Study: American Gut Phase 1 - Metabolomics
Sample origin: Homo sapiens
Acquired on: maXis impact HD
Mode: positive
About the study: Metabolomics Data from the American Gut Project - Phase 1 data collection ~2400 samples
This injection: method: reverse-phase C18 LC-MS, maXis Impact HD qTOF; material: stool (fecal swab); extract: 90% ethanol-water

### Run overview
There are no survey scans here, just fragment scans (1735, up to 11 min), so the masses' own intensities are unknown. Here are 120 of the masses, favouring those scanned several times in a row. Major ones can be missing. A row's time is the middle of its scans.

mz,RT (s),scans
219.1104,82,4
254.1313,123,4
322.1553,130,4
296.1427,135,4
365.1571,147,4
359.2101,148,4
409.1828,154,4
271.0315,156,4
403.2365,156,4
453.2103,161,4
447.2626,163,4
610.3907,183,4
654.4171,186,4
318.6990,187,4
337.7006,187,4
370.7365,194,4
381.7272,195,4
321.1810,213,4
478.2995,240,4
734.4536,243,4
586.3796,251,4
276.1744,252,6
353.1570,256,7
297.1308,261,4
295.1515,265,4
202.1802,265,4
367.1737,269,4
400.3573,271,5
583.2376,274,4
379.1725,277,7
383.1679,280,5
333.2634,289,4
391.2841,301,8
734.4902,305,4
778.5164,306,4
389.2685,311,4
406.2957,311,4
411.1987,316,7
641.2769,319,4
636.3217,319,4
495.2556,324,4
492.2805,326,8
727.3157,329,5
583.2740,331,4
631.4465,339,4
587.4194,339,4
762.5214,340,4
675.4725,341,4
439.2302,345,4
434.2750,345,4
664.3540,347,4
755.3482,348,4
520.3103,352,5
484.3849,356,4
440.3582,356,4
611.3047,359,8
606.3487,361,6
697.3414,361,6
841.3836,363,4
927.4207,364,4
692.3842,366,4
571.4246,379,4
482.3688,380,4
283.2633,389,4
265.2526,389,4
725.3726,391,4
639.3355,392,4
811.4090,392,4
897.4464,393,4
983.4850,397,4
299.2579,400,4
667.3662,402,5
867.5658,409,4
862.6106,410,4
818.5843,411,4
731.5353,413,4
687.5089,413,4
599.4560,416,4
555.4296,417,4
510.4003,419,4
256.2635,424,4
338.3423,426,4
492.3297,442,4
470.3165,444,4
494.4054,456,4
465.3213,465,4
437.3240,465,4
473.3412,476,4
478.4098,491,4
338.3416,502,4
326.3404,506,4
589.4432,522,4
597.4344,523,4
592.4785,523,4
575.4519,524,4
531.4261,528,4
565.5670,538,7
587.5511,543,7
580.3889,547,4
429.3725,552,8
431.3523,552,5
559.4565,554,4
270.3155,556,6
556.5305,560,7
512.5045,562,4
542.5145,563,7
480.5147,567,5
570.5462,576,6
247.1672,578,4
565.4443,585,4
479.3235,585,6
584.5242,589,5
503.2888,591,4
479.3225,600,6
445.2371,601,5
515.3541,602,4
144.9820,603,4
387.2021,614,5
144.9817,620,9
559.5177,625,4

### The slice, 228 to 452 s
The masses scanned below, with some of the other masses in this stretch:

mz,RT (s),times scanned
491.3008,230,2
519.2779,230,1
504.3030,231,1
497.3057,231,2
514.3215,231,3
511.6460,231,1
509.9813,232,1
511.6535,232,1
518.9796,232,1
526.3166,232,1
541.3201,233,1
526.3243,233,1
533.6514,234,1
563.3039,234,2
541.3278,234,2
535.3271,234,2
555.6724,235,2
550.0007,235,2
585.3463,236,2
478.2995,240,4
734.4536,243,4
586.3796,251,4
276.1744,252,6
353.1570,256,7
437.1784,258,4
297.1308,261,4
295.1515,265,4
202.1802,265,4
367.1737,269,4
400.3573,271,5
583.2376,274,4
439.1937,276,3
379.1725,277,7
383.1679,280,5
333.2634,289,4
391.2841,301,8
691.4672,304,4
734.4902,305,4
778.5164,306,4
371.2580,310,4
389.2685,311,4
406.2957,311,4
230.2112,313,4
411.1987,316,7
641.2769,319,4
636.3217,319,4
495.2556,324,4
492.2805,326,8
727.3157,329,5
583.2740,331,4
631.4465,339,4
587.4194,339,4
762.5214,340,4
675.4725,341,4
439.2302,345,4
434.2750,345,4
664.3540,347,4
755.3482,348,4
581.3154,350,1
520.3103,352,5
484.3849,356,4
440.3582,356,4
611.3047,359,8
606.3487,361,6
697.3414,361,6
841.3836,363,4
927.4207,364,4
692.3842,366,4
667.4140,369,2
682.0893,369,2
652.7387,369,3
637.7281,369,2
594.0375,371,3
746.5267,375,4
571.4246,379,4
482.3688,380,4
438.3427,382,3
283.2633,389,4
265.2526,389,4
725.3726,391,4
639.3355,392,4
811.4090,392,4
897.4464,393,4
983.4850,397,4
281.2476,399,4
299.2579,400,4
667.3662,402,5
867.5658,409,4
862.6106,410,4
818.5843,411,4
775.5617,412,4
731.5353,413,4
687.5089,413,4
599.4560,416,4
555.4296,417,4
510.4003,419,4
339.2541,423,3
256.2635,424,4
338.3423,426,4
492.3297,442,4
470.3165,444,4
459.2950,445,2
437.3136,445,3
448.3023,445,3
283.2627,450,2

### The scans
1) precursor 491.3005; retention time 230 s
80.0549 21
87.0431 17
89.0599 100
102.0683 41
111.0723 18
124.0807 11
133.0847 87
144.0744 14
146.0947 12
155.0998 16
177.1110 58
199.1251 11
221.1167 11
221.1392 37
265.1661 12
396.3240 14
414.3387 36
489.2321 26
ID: Ion formula probably C28H43O7+. This ion alone may not settle the call. Confidence 0.56.
Peaks:
- 221.1167 = C13H17O3+
- 87.0431 = C4H7O2+

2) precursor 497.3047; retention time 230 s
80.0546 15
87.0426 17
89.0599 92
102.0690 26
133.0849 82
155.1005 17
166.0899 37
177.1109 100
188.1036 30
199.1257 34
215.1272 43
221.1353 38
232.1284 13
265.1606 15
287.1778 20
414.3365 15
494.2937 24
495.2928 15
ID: Fragments with one fitting formula: 89.0599 C4H9O2+. Often a marker: 89.0599 (polyethylene glycol unit); isomers are possible. Formula: undetermined. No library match.

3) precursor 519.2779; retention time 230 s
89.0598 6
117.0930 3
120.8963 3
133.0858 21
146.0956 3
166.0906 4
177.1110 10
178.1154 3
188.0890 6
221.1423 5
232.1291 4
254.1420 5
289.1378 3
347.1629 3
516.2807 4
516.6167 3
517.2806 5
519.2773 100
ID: Ion formula probably C25H43O11+. This scan alone may not settle the call.

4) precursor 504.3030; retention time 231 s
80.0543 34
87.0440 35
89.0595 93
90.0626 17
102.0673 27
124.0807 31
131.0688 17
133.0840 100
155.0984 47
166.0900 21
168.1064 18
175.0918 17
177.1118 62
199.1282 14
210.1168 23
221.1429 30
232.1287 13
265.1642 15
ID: Ion formula probably C21H46NO12+. This scan alone may not settle the call. Some main peaks are unassigned, so the spectrum may be mixed.

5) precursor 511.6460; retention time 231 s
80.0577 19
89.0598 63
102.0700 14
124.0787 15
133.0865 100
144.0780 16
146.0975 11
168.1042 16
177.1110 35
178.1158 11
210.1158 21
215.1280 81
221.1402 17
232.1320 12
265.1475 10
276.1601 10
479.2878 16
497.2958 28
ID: Fragments with one fitting formula: 89.0598 C4H9O2+. Often a marker: 89.0598 (polyethylene glycol unit); isomers are possible. Formula: undetermined. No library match.

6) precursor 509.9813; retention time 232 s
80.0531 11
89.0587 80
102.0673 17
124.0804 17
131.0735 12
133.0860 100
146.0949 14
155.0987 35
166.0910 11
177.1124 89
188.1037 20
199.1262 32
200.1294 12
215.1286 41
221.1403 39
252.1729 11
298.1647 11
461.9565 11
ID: Fragments with one fitting formula: 89.0587 C4H9O2+. Often a marker: 89.0587 (polyethylene glycol unit); isomers are possible. Formula: undetermined. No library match.

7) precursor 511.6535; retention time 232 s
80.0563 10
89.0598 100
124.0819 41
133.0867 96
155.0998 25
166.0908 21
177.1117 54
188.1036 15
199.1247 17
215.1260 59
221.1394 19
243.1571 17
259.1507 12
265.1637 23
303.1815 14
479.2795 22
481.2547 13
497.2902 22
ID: Fragments with one fitting formula: 89.0598 C4H9O2+. Often a marker: 89.0598 (polyethylene glycol unit); isomers are possible. Formula: undetermined. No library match.

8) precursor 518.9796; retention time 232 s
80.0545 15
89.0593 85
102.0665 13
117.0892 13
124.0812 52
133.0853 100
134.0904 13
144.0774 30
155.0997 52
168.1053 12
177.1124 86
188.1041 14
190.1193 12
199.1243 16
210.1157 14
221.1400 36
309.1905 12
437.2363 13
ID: Fragments with one fitting formula: 89.0593 C4H9O2+. Often a marker: 89.0593 (polyethylene glycol unit); isomers are possible. Formula: undetermined. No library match.

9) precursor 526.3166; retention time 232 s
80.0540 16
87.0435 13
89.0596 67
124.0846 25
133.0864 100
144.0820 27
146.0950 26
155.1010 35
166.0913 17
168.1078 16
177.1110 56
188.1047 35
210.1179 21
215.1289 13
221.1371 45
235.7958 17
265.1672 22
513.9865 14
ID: Fragments with one fitting formula: 89.0596 C4H9O2+, 87.0435 C4H7O2+. Often a marker: 89.0596 (polyethylene glycol unit); isomers are possible. Formula: undetermined. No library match.

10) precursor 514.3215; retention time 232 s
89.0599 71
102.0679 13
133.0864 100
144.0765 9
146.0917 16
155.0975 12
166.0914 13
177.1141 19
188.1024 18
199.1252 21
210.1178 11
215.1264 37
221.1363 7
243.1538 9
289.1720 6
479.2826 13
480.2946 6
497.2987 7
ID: Ion C23H48NO11+, likely [M+NH4]+ of C23H44O11; structure open. Confidence 0.87.
Candidates for C23H44O11 [M+NH4]+, with the chance of each:
- O=C(O)CCCCCCCC(=O)OCCOCCOCCOCCOCCOCCOCCO (in silico) (18%)
- other (82%)
Peaks:
- 479.2826 = C23H43O10+ (loss of H2O + NH3)
- 215.1264 = C11H19O4+
- 177.1141 = C11H15NO+•
- 89.0599 = C4H9O2+

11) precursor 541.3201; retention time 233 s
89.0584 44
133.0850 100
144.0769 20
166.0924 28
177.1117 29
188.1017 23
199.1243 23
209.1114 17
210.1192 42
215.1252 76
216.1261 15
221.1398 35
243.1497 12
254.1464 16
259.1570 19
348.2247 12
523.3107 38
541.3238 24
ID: Ion formula probably C25H49O12+. This scan alone may not settle the call.

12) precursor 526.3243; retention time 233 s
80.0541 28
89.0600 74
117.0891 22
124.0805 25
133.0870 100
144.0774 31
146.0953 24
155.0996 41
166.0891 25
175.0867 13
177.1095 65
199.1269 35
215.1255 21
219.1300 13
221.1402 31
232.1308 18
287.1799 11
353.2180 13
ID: Fragments with one fitting formula: 146.0953 C10H12N+, 89.0600 C4H9O2+. Often a marker: 89.0600 (polyethylene glycol unit); isomers are possible. Formula: undetermined. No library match.

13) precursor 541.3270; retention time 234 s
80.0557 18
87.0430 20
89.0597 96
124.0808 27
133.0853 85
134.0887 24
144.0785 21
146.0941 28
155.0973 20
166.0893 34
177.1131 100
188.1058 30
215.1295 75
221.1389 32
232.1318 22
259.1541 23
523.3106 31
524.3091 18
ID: Fragments with one fitting formula: 89.0597 C4H9O2+, 87.0430 C4H7O2+. Often a marker: 89.0597 (polyethylene glycol unit); isomers are possible. Formula: undetermined. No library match.

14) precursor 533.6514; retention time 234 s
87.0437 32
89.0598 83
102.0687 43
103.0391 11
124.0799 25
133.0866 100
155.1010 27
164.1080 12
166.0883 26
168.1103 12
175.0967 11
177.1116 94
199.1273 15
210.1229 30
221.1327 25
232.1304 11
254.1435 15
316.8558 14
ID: Fragments with one fitting formula: 103.0391 C4H7O3+, 89.0598 C4H9O2+, 87.0437 C4H7O2+. Often a marker: 89.0598 (polyethylene glycol unit); isomers are possible. Formula: undetermined. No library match.

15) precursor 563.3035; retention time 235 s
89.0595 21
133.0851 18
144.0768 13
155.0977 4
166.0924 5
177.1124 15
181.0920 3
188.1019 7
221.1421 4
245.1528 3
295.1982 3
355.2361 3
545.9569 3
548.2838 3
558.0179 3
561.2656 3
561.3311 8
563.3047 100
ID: Ion formula probably C25H48NaO12+. This ion alone may not settle the call.

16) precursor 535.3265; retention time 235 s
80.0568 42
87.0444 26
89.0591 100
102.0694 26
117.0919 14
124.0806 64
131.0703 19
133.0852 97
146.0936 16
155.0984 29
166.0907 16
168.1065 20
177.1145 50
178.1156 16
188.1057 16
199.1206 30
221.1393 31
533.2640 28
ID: Ion formula probably C30H47O8+. This scan alone may not settle the call. Some main peaks are unassigned, so the spectrum may be mixed.

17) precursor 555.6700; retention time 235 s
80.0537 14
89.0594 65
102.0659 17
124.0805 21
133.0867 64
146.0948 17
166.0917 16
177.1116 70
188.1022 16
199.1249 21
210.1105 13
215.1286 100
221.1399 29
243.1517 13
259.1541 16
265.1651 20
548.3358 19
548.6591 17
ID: Fragments with one fitting formula: 89.0594 C4H9O2+. Often a marker: 89.0594 (polyethylene glycol unit); isomers are possible. Formula: undetermined. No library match.

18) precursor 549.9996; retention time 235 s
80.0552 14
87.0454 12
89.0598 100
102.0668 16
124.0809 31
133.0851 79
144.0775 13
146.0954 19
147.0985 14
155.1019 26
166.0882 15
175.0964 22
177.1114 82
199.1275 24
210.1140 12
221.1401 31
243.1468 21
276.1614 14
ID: Fragments with one fitting formula: 146.0954 C10H12N+, 89.0598 C4H9O2+. Often a marker: 89.0598 (polyethylene glycol unit); isomers are possible. Formula: undetermined. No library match.

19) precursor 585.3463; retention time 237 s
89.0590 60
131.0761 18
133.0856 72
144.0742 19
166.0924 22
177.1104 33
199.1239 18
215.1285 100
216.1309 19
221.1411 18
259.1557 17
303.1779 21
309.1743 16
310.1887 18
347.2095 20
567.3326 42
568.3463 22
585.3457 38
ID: Ion formula probably C27H53O13+. This scan alone may not settle the call.

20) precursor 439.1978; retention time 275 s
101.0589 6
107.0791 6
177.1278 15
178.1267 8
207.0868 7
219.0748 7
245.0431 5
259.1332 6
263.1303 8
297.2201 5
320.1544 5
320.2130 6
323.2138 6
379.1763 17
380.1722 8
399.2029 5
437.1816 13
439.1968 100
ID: Ion formula probably C23H27N4O5+. Confidence 0.50.
Peaks:
- 439.1968 = C23H27N4O5+ precursor
- 380.1722 = C22H24N2O4+•
- 379.1763 = C21H23N4O3+ (loss of C2H4O2)
- 320.2130 = C21H26N3+
- 263.1303 = C18H17NO+•
- 259.1332 = C16H19O3+
- 245.0431 = C13H9O5+
- 219.0748 = C11H11N2O3+
- 207.0868 = C9H11N4O2+
- 177.1278 = C12H17O+
- 101.0589 = C5H9O2+

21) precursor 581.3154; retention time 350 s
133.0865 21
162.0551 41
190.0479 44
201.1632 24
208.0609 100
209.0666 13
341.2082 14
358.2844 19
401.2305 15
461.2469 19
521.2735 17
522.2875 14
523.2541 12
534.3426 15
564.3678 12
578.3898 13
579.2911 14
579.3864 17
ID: Formula: undetermined. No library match.

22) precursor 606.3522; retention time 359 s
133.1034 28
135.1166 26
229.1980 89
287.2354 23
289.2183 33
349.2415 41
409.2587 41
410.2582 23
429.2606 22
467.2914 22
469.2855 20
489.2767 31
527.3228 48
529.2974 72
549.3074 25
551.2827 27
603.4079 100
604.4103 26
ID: Ion formula probably C29H52NO12+. This scan alone may not settle the call.

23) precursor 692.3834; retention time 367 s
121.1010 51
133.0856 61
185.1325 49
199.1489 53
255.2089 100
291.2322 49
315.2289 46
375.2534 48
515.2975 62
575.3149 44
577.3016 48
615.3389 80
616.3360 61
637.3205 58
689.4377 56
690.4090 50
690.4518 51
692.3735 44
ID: Ion formula probably C33H58NO14+. This scan alone may not settle the call. Confidence 0.76.
Peaks:
- 615.3389 = C31H51O12+ (loss of C2H7NO2)
- 577.3016 = C31H45O10+
- 515.2975 = C30H43O7+
- 375.2534 = C23H35O4+
- 291.2322 = C19H31O2+
- 255.2089 = C19H27+
- 199.1489 = C15H19+
- 185.1325 = C14H17+
- 121.1010 = C9H13+

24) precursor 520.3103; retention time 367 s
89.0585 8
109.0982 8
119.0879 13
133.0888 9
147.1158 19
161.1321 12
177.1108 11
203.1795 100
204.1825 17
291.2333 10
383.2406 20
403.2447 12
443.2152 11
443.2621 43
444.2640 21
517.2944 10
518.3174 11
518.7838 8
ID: Ion formula probably C25H46NO10+. Confidence 0.70.
Peaks:
- 443.2621 = C23H39O8+ (loss of C2H7NO2)
- 403.2447 = C24H35O5+
- 383.2406 = C21H35O6+
- 203.1795 = C15H23+
- 177.1108 = C8H17O4+
- 161.1321 = C12H17+
- 147.1158 = C11H15+
- 89.0585 = C4H9O2+

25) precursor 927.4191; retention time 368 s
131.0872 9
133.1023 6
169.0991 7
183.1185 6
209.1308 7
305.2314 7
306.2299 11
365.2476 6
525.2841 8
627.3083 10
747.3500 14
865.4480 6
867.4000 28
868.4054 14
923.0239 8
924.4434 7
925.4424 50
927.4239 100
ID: Ion formula probably C43H68NaO20+. Confidence 0.59.
Peaks:
- 927.4239 = C43H68NaO20+ precursor
- 747.3500 = C37H56NaO14+
- 627.3083 = C24H51O18+
- 365.2476 = C25H33O2+
- 305.2314 = C16H33O5+

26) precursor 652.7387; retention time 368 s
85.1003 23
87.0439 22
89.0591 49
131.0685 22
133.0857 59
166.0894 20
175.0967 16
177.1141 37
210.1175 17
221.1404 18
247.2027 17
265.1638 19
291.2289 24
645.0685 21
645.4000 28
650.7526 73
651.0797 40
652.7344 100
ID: Fragments with one fitting formula: 89.0591 C4H9O2+, 87.0439 C4H7O2+, 85.1003 C6H13+. Often a marker: 89.0591 (polyethylene glycol unit); isomers are possible. Formula: undetermined. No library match.

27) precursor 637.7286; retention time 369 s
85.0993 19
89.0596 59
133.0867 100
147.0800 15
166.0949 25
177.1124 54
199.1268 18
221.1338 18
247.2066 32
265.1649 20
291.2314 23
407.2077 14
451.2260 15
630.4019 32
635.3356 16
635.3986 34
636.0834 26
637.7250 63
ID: Fragments with one fitting formula: 89.0596 C4H9O2+. Often a marker: 89.0596 (polyethylene glycol unit); isomers are possible. Formula: undetermined. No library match.

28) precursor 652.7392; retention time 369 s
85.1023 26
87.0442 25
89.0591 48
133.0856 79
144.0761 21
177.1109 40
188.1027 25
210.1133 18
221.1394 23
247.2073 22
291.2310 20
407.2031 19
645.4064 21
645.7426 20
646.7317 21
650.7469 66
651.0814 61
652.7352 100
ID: Fragments with one fitting formula: 144.0761 C5H10N3O2+, 89.0591 C4H9O2+, 87.0442 C4H7O2+. Often a marker: 89.0591 (polyethylene glycol unit); isomers are possible. Formula: undetermined. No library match.

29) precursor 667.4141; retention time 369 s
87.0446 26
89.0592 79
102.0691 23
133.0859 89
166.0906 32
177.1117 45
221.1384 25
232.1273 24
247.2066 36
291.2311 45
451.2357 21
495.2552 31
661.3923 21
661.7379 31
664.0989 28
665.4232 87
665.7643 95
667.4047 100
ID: Fragments with one fitting formula: 89.0592 C4H9O2+, 87.0446 C4H7O2+. Often a marker: 89.0592 (polyethylene glycol unit); isomers are possible. Formula: undetermined. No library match.

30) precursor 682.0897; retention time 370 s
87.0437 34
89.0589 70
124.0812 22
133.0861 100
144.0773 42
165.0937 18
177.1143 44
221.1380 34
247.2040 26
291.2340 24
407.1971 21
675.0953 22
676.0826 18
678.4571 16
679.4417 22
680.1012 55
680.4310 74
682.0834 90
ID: Fragments with one fitting formula: 89.0589 C4H9O2+, 87.0437 C4H7O2+. Often a marker: 89.0589 (polyethylene glycol unit); isomers are possible. Formula: undetermined. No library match.

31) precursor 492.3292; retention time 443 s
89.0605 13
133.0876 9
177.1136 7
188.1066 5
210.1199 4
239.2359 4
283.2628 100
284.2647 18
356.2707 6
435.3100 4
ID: Ion formula probably C28H46NO6+. This scan alone may not settle the call. Confidence 0.81.
Peaks:
- 435.3100 = C26H43O5+ (loss of C2H3NO)
- 283.2628 = C18H35O2+
- 239.2359 = C16H31O+
- 188.1066 = C12H14NO+

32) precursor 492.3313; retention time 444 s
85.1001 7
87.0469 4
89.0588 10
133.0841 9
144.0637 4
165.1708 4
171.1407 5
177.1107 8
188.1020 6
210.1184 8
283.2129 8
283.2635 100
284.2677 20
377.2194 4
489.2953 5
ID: Ion formula probably C28H46NO6+. This scan alone may not settle the call. Confidence 0.85.
Peaks:
- 283.2635 = C18H35O2+
- 85.1001 = C6H13+

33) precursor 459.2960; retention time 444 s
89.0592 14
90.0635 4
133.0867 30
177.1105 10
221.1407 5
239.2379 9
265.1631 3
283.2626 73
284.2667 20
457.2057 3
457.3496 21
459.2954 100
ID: Ion formula probably C28H40N2NaO2+. This ion alone may not settle the call. Confidence 0.76.
Peaks:
- 459.2954 = C28H40N2NaO2+ precursor
- 283.2626 = C18H35O2+
- 239.2379 = C16H31O+

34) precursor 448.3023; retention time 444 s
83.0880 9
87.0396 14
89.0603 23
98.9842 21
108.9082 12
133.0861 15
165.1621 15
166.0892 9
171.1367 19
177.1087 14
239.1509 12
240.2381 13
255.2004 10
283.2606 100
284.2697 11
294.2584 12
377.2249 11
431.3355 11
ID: Ion formula probably C26H42NO5+. This scan alone may not settle the call.

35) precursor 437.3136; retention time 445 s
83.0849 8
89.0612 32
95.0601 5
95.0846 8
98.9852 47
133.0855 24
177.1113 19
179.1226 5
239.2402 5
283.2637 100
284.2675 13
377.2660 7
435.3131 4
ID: Ion formula probably C28H41N2O2+. This scan alone may not settle the call.

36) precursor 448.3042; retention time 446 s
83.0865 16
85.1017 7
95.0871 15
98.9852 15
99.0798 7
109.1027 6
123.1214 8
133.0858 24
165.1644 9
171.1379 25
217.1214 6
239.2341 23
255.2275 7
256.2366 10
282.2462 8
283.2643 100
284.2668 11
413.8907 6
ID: Ion formula probably C26H42NO5+. This scan alone may not settle the call. Confidence 0.81.
Peaks:
- 283.2643 = C18H35O2+
- 217.1214 = C14H17O2+
- 171.1379 = C10H19O2+
- 165.1644 = C12H21+
- 99.0798 = C6H11O+
- 85.1017 = C6H13+

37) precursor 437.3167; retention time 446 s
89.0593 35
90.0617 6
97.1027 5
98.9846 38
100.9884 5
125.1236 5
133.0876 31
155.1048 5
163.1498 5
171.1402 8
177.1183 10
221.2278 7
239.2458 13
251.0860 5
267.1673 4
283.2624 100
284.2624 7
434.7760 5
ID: Ion formula probably C28H41N2O2+. This scan alone may not settle the call. Confidence 0.83.
Peaks:
- 283.2624 = C18H35O2+

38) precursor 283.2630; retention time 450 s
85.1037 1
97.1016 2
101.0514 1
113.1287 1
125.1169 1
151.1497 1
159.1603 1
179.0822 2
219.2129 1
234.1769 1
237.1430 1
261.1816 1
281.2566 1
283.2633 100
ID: Ion formula probably C18H35O2+.

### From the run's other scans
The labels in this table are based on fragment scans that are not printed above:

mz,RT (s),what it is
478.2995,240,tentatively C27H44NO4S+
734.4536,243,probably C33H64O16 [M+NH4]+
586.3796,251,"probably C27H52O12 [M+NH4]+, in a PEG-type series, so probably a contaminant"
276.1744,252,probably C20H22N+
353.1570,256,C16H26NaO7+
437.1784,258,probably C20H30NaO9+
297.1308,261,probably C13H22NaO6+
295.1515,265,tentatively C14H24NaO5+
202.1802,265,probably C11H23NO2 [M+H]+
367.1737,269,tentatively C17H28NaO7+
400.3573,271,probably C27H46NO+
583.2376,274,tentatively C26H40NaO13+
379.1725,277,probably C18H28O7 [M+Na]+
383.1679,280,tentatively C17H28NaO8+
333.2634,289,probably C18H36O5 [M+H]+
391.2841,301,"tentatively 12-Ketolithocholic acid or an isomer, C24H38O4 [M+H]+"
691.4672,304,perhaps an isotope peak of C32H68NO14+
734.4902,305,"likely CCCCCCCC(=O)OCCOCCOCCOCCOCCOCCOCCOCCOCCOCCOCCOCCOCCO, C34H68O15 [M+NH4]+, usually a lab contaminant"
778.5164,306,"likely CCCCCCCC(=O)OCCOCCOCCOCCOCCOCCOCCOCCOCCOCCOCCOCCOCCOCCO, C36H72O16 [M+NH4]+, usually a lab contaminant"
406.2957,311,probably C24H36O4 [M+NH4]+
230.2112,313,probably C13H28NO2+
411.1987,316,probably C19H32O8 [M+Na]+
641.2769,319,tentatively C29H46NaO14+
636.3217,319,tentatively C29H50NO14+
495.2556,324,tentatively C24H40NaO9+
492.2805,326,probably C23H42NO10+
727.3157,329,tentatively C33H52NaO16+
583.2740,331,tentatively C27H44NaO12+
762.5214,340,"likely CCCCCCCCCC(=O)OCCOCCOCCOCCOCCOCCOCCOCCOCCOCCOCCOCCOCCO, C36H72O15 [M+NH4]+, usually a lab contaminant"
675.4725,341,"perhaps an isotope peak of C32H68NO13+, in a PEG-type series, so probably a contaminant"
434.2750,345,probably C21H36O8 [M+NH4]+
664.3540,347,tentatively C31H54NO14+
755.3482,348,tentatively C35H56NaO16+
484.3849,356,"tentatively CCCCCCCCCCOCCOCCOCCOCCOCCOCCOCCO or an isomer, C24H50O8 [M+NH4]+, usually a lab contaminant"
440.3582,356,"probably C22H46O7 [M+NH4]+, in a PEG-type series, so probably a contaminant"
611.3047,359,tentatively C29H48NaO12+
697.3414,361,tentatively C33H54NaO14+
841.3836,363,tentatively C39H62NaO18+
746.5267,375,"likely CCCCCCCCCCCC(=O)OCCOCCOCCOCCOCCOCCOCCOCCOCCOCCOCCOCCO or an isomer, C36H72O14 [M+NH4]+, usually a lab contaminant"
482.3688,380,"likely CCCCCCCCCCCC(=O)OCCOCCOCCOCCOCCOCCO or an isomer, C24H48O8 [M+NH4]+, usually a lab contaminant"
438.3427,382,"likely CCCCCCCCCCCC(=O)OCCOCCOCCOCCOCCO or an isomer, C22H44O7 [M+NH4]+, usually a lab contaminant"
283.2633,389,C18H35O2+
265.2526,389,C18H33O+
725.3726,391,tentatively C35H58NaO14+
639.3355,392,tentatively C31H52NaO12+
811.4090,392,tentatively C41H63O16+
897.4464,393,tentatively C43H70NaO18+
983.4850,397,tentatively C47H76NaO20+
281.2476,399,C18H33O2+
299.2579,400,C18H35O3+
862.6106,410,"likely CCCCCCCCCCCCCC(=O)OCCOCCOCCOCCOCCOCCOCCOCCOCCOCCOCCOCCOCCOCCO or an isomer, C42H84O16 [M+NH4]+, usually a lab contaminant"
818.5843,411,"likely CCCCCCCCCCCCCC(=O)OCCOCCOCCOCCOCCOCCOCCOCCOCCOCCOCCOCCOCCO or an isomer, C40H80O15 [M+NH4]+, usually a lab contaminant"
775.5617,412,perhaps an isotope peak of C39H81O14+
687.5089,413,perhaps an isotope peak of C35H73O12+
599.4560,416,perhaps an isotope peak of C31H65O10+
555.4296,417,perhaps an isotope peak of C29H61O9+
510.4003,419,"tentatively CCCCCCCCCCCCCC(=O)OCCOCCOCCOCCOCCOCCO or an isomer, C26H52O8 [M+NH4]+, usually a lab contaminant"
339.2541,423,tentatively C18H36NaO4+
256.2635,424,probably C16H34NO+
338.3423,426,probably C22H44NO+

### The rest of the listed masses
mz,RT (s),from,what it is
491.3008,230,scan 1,"tentatively C28H43O7+, in a PEG-type series, so probably a contaminant"
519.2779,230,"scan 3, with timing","tentatively C25H43O11+, though it may just be [M+Na]+ of the molecule that gives 514.3215 (C23H44O11)"
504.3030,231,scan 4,tentatively C21H46NO12+ (the spectrum may be mixed)
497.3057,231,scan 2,unknown
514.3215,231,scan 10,probably C23H44O11 [M+NH4]+
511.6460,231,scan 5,unknown
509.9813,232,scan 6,unknown
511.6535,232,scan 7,unknown
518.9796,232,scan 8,unknown
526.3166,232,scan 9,unknown
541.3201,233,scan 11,tentatively C25H49O12+
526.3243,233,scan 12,unknown
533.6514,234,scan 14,unknown
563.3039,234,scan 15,tentatively C25H48NaO12+
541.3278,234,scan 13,unknown
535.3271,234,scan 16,"tentatively C30H47O8+ (the spectrum may be mixed), in a PEG-type series, so probably a contaminant"
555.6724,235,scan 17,unknown
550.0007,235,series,"probably a PEG-type polymer or detergent, in a series 44.026 Da apart in neutral mass"
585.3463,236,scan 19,tentatively C27H53O13+
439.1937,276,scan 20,tentatively C23H27N4O5+
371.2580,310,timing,probably [M+H-H2O]+ of the molecule that gives 406.2957 (C24H36O4)
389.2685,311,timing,probably [M+H]+ of the molecule that gives 406.2957 (C24H36O4)
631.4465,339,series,"probably a PEG-type polymer or detergent, in a series 44.026 Da apart in neutral mass"
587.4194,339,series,"probably a PEG-type polymer or detergent, in a series 44.026 Da apart in neutral mass"
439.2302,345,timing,probably [M+Na]+ of the molecule that gives 434.2750 (C21H36O8)
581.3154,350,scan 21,unknown
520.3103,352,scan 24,tentatively C25H46NO10+
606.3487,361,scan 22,tentatively C29H52NO12+
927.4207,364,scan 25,tentatively C43H68NaO20+
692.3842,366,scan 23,tentatively C33H58NO14+
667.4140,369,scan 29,unknown
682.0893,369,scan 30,unknown
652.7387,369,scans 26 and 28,unknown
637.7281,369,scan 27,unknown
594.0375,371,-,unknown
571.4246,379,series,"probably a PEG-type polymer or detergent, in a series 44.026 Da apart in neutral mass"
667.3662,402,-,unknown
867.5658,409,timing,"probably [M+Na]+ of the molecule that gives 862.6106 (C42H84O16), usually a lab contaminant"
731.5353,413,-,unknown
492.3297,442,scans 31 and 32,tentatively C28H46NO6+
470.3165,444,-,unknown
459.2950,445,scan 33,tentatively C28H40N2NaO2+
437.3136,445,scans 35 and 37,tentatively C28H41N2O2+
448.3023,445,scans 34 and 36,tentatively C26H42NO5+
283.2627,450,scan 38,tentatively C18H35O2+

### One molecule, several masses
- At 311 s, 3 masses probably come from one molecule, C24H36O4: 406.2957 [M+NH4]+, 389.2685 [M+H]+ and 371.2580 [M+H-H2O]+.
- At 345 s, 2 masses probably come from one molecule, C21H36O8: 434.2750 [M+NH4]+ and 439.2302 [M+Na]+.
- At 410 s, 2 masses probably come from one molecule, likely CCCCCCCCCCCCCC(=O)OCCOCCOCCOCCOCCOCCOCCOCCOCCOCCOCCOCCOCCOCCO or an isomer (C42H84O16), usually a lab contaminant: 862.6106 [M+NH4]+ and 867.5658 [M+Na]+.